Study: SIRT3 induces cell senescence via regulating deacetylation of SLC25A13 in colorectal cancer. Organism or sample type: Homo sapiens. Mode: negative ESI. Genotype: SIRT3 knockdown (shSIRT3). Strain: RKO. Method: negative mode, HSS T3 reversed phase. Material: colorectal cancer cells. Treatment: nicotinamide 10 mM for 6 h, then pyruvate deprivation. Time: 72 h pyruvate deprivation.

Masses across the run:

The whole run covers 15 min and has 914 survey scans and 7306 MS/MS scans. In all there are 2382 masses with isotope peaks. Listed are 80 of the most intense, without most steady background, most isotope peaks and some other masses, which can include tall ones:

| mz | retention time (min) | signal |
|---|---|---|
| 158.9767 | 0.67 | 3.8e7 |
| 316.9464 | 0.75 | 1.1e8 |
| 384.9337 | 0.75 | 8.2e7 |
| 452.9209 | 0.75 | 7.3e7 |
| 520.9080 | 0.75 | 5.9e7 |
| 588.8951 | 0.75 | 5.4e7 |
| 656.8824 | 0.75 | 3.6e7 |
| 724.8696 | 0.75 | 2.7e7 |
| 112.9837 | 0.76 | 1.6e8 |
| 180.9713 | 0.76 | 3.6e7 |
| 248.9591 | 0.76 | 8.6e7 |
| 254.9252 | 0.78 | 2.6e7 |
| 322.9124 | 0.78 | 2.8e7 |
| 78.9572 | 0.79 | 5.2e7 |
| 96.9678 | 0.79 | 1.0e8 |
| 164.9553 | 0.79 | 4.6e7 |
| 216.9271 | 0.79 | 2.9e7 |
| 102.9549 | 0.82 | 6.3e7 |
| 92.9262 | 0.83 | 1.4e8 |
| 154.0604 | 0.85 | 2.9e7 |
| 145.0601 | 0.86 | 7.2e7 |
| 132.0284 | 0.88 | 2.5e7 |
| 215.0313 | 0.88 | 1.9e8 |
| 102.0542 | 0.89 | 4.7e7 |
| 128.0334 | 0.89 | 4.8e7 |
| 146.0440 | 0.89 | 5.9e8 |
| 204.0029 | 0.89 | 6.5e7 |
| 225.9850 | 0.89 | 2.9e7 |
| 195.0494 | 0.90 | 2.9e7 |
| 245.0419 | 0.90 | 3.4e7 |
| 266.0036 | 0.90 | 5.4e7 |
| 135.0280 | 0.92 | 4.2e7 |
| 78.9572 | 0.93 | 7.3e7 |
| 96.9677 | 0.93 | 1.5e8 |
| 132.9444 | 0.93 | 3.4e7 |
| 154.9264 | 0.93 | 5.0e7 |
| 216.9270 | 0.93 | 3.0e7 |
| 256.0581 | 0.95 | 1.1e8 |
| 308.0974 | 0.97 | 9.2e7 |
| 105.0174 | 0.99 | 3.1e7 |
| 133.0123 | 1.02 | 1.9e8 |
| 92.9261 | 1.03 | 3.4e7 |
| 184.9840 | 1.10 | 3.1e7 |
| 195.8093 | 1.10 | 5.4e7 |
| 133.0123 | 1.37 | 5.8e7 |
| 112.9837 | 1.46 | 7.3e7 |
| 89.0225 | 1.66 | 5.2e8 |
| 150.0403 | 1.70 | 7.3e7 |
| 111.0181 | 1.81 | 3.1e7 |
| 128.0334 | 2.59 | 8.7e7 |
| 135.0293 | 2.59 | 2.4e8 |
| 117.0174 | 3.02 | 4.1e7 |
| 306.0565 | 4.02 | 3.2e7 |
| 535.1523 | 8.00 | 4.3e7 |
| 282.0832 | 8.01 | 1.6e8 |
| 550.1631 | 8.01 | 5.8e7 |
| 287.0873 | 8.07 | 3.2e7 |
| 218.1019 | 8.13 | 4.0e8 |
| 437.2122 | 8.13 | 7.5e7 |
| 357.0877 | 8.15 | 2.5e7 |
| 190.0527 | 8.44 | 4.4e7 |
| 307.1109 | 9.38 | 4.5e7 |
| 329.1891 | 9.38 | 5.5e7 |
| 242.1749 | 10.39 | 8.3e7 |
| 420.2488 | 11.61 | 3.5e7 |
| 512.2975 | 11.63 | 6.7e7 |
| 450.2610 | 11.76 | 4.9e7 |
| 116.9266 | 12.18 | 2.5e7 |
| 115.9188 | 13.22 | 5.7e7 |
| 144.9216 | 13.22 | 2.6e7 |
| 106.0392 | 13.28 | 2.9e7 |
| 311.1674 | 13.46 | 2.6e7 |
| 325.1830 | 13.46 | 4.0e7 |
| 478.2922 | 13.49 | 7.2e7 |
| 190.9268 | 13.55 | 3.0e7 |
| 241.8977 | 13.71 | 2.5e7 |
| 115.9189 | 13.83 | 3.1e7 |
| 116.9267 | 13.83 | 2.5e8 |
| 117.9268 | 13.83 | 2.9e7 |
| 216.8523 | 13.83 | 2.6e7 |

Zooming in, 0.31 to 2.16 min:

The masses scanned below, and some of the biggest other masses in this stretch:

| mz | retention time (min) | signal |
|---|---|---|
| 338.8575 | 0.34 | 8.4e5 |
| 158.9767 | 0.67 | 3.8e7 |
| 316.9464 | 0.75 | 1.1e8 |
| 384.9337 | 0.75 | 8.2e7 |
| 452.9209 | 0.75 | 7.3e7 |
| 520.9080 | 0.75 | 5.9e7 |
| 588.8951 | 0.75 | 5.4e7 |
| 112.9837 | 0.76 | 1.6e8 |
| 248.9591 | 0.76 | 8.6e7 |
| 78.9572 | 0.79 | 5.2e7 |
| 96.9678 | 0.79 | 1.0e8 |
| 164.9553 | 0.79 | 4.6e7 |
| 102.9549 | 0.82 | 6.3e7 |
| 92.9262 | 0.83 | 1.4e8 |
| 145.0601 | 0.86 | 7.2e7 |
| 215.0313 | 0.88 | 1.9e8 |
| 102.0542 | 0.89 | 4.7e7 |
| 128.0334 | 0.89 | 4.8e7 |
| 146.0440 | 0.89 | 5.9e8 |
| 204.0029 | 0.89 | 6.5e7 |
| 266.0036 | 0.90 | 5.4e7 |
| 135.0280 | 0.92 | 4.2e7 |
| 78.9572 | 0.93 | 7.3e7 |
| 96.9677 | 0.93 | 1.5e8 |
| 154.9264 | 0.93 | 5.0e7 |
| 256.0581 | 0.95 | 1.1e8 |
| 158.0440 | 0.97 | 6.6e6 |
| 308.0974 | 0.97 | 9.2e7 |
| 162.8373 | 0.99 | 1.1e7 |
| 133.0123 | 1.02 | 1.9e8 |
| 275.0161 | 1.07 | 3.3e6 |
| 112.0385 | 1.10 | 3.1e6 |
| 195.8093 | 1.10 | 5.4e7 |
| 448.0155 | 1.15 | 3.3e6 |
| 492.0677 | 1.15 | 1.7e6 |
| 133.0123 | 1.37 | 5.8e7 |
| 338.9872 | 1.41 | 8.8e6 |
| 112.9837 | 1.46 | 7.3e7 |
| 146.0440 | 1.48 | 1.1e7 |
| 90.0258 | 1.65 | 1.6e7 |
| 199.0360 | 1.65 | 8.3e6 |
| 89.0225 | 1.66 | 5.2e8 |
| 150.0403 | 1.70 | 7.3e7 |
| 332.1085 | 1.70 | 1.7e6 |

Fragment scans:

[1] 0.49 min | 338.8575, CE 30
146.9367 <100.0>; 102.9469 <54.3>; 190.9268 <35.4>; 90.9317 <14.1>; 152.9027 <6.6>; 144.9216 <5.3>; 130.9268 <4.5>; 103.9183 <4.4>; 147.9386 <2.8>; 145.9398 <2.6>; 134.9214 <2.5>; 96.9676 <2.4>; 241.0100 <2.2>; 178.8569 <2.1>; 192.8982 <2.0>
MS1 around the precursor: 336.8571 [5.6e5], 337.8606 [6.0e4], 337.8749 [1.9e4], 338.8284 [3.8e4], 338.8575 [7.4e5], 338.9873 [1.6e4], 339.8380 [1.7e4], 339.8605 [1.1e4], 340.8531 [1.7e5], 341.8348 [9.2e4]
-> Reads as inorganic or metal-containing ion. (p = 0.80)

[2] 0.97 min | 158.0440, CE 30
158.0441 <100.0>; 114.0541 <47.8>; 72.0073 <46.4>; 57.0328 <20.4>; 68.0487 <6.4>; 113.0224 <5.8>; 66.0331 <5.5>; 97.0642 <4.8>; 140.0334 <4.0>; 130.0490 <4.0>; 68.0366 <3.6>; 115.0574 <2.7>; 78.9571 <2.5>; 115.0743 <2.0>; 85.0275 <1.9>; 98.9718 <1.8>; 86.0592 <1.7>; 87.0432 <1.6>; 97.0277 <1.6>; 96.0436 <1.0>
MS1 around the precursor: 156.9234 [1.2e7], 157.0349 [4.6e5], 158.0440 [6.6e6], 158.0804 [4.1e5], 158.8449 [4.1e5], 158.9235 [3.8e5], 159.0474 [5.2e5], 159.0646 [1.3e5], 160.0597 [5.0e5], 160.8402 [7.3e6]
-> Mass differences fit CO2 to 114.0541, CH3NO to 113.0224.

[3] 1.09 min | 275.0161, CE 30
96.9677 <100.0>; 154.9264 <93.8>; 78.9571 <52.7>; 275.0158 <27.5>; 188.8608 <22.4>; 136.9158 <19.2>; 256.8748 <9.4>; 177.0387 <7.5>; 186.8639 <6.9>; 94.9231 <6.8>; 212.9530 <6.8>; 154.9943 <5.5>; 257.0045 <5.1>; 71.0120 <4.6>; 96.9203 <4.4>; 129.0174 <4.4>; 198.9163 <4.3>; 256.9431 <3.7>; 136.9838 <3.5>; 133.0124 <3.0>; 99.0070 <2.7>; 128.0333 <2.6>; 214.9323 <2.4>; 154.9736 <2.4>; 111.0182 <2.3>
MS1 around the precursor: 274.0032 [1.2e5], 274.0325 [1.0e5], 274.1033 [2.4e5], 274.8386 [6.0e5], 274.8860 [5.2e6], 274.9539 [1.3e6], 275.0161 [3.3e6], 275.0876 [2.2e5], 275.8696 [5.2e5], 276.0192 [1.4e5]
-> Composition C6H12O10P-; not identified further. This ion alone may not settle the call. Much of the strong signal is not assigned to this ion. The spectrum may be mixed.

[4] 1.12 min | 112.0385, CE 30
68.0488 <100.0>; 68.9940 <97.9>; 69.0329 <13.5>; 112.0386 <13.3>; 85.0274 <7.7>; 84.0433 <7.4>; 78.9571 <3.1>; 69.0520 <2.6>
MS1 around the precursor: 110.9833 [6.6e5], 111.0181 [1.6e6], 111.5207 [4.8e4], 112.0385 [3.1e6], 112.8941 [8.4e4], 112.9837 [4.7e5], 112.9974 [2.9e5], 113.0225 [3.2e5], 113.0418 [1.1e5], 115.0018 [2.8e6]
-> Mass differences fit HNCO to 69.0329, CO2 to 68.0488.

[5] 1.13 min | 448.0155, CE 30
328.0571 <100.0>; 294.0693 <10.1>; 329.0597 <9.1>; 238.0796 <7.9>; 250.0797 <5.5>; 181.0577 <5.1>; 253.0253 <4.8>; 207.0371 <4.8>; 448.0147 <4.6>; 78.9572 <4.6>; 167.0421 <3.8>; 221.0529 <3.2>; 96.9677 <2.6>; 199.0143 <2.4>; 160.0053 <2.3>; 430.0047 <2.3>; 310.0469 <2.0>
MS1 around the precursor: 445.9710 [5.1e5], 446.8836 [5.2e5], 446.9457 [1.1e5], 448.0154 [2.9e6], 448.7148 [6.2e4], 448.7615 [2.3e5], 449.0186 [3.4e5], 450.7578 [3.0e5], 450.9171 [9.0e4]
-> Best ion formula, uncertain: C10H16N3O13P2-. This ion alone may not settle the call.

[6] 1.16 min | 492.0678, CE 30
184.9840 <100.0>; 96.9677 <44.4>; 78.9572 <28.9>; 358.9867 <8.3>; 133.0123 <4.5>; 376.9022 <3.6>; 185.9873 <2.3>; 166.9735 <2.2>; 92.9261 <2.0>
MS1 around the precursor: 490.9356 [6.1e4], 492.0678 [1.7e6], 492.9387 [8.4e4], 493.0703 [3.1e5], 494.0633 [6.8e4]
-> Reads as inorganic or metal-containing ion. (p = 0.65)

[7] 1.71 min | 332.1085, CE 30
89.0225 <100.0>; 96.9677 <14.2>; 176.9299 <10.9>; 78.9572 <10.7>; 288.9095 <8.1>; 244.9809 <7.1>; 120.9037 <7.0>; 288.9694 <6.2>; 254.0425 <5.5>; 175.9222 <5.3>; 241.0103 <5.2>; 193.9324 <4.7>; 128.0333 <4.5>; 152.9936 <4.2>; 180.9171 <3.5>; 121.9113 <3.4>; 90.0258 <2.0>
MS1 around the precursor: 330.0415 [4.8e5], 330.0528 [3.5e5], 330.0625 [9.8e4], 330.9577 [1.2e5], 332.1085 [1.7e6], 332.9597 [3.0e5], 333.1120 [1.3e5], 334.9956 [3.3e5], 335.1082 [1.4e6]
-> Best ion formula, uncertain: C12H18N3O8-. This ion alone may not settle the call. (p = 0.55)

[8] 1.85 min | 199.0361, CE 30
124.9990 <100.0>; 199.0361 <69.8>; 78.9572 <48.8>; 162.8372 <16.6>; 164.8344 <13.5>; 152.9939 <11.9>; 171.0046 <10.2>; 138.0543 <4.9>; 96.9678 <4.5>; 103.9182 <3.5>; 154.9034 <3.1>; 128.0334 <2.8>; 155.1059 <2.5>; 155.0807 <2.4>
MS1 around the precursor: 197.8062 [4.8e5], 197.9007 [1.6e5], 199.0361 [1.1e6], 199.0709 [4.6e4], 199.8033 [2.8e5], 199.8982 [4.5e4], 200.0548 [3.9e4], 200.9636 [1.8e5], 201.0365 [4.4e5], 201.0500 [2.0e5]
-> Mass differences fit C2H4 to 171.0046, C2H6O to 152.9939.

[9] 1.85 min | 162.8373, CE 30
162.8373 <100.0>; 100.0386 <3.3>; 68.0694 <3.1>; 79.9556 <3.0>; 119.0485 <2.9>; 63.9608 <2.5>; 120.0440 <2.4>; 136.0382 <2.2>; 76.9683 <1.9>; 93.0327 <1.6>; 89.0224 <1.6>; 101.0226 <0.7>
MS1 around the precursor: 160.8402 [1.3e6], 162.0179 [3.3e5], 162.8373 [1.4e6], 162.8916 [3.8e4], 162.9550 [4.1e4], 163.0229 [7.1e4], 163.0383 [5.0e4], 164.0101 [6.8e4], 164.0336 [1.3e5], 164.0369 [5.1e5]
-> Reads as inorganic or metal-containing ion. This scan alone may not settle the call. (p = 0.78)

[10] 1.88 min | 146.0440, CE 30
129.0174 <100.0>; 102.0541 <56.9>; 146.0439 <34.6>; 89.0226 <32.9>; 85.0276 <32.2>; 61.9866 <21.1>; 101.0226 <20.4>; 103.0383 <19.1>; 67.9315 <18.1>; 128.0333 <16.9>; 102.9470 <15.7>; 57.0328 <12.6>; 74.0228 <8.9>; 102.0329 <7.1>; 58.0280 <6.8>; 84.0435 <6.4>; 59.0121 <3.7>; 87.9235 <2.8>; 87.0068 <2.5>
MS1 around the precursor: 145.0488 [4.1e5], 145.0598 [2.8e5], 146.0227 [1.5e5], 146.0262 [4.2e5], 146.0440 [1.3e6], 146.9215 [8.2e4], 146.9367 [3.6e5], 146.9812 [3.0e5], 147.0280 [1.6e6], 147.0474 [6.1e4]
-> Mass differences fit NH3 to 129.0174, HNCO to 103.0383, CO2 to 102.0541, CH3NO to 101.0226.

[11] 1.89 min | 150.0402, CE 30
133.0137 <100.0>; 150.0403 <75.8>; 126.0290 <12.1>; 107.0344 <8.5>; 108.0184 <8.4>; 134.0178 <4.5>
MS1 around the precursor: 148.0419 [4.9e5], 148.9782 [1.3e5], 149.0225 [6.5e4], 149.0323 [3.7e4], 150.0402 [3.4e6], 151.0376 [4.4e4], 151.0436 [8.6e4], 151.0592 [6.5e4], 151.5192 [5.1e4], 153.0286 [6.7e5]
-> Mass differences fit NH3 to 133.0137.

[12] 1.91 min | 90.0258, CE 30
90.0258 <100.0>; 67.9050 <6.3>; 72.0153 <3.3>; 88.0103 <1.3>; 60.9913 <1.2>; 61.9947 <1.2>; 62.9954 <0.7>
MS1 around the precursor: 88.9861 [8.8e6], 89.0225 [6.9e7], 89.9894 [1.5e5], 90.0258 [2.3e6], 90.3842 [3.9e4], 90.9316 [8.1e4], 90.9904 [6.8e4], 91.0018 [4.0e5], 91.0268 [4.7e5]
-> Mass differences fit H2O to 72.0153, C2H4 to 61.9947.

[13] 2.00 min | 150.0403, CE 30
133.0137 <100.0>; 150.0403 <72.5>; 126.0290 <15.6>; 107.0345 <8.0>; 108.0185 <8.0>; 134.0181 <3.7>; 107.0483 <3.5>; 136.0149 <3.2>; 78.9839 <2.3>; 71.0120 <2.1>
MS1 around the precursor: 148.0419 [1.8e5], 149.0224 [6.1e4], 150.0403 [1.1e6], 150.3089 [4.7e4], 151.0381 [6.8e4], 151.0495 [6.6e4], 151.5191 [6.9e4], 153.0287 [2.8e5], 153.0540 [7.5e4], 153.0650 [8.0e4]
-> Mass differences fit NH3 to 133.0137.

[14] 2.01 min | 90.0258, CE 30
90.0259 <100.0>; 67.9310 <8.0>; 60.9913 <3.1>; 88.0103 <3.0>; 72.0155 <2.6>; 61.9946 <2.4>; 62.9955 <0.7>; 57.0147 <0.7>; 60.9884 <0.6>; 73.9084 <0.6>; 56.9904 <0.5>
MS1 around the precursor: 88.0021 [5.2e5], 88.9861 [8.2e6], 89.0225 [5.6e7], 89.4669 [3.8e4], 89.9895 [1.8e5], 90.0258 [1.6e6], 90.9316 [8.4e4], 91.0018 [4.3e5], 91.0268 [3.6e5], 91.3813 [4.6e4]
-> Mass differences fit H2O to 72.0155, C2H4 to 61.9946.

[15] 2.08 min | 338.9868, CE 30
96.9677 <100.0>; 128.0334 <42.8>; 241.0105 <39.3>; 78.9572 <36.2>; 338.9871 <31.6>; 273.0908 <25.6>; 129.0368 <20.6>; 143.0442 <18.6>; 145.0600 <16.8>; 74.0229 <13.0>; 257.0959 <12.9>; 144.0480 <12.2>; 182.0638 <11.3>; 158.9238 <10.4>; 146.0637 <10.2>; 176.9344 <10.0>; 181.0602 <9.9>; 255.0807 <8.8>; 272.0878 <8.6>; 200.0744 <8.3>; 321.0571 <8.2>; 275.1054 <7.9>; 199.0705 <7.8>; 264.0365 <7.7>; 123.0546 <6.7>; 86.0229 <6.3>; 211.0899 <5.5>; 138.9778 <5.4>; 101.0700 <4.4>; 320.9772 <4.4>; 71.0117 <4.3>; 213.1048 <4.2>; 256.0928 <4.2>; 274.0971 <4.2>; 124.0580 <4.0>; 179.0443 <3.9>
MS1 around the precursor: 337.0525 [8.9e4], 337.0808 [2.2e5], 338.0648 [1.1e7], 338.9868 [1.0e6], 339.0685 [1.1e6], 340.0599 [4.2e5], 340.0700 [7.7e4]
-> Likely formula C6H14O12P2 ([M-H]-, ion C6H13O12P2-). Much of the strong signal is not assigned to this ion. The spectrum may be mixed.

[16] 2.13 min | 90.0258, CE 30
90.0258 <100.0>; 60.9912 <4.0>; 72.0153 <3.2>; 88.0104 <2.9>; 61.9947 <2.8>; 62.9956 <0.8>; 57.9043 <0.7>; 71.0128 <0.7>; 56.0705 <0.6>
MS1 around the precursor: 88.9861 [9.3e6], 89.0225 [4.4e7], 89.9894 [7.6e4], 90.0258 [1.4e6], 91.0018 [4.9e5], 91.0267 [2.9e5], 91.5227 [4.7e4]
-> Mass differences fit H2O to 72.0153, C2H4 to 61.9947.

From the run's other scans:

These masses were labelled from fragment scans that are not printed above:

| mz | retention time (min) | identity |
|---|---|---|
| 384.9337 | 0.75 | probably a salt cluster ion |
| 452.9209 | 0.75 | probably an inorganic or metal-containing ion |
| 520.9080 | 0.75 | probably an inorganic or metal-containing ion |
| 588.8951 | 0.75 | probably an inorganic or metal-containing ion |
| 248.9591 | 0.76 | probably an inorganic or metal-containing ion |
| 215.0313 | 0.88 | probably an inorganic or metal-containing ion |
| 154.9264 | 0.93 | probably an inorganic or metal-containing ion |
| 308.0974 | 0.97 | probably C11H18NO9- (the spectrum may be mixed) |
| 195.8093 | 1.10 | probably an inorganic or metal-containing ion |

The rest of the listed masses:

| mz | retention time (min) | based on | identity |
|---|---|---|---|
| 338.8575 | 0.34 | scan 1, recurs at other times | probably an inorganic or metal-containing ion (perhaps background, or a peak's tail) |
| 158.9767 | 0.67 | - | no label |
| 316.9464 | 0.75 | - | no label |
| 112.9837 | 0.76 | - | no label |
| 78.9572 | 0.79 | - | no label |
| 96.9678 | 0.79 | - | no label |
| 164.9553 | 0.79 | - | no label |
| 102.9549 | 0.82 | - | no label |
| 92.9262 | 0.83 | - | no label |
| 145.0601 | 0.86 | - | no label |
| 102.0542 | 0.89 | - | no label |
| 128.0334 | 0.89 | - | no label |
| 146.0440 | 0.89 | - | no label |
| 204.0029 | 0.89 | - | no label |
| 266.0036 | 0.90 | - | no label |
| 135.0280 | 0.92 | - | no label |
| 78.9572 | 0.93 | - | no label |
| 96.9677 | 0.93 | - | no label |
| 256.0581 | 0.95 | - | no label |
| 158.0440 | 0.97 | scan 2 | no label |
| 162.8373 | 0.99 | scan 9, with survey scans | probably an isotope peak of 160.8401 |
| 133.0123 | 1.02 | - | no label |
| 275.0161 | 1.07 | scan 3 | probably C6H12O10P- (the spectrum may be mixed) |
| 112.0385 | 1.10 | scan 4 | no label |
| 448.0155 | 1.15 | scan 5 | tentatively C10H16N3O13P2- |
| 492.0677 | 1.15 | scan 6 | probably an inorganic or metal-containing ion |
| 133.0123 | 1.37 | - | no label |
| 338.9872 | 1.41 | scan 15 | probably C6H14O12P2 [M-H]- (the spectrum may be mixed) |
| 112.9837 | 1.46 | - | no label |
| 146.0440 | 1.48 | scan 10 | no label |
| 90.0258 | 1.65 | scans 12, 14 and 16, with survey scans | probably an isotope peak of 89.0225 |
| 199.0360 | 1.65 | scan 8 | no label |
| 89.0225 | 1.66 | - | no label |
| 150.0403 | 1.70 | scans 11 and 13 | no label |
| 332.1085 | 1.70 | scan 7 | tentatively C12H18N3O8- |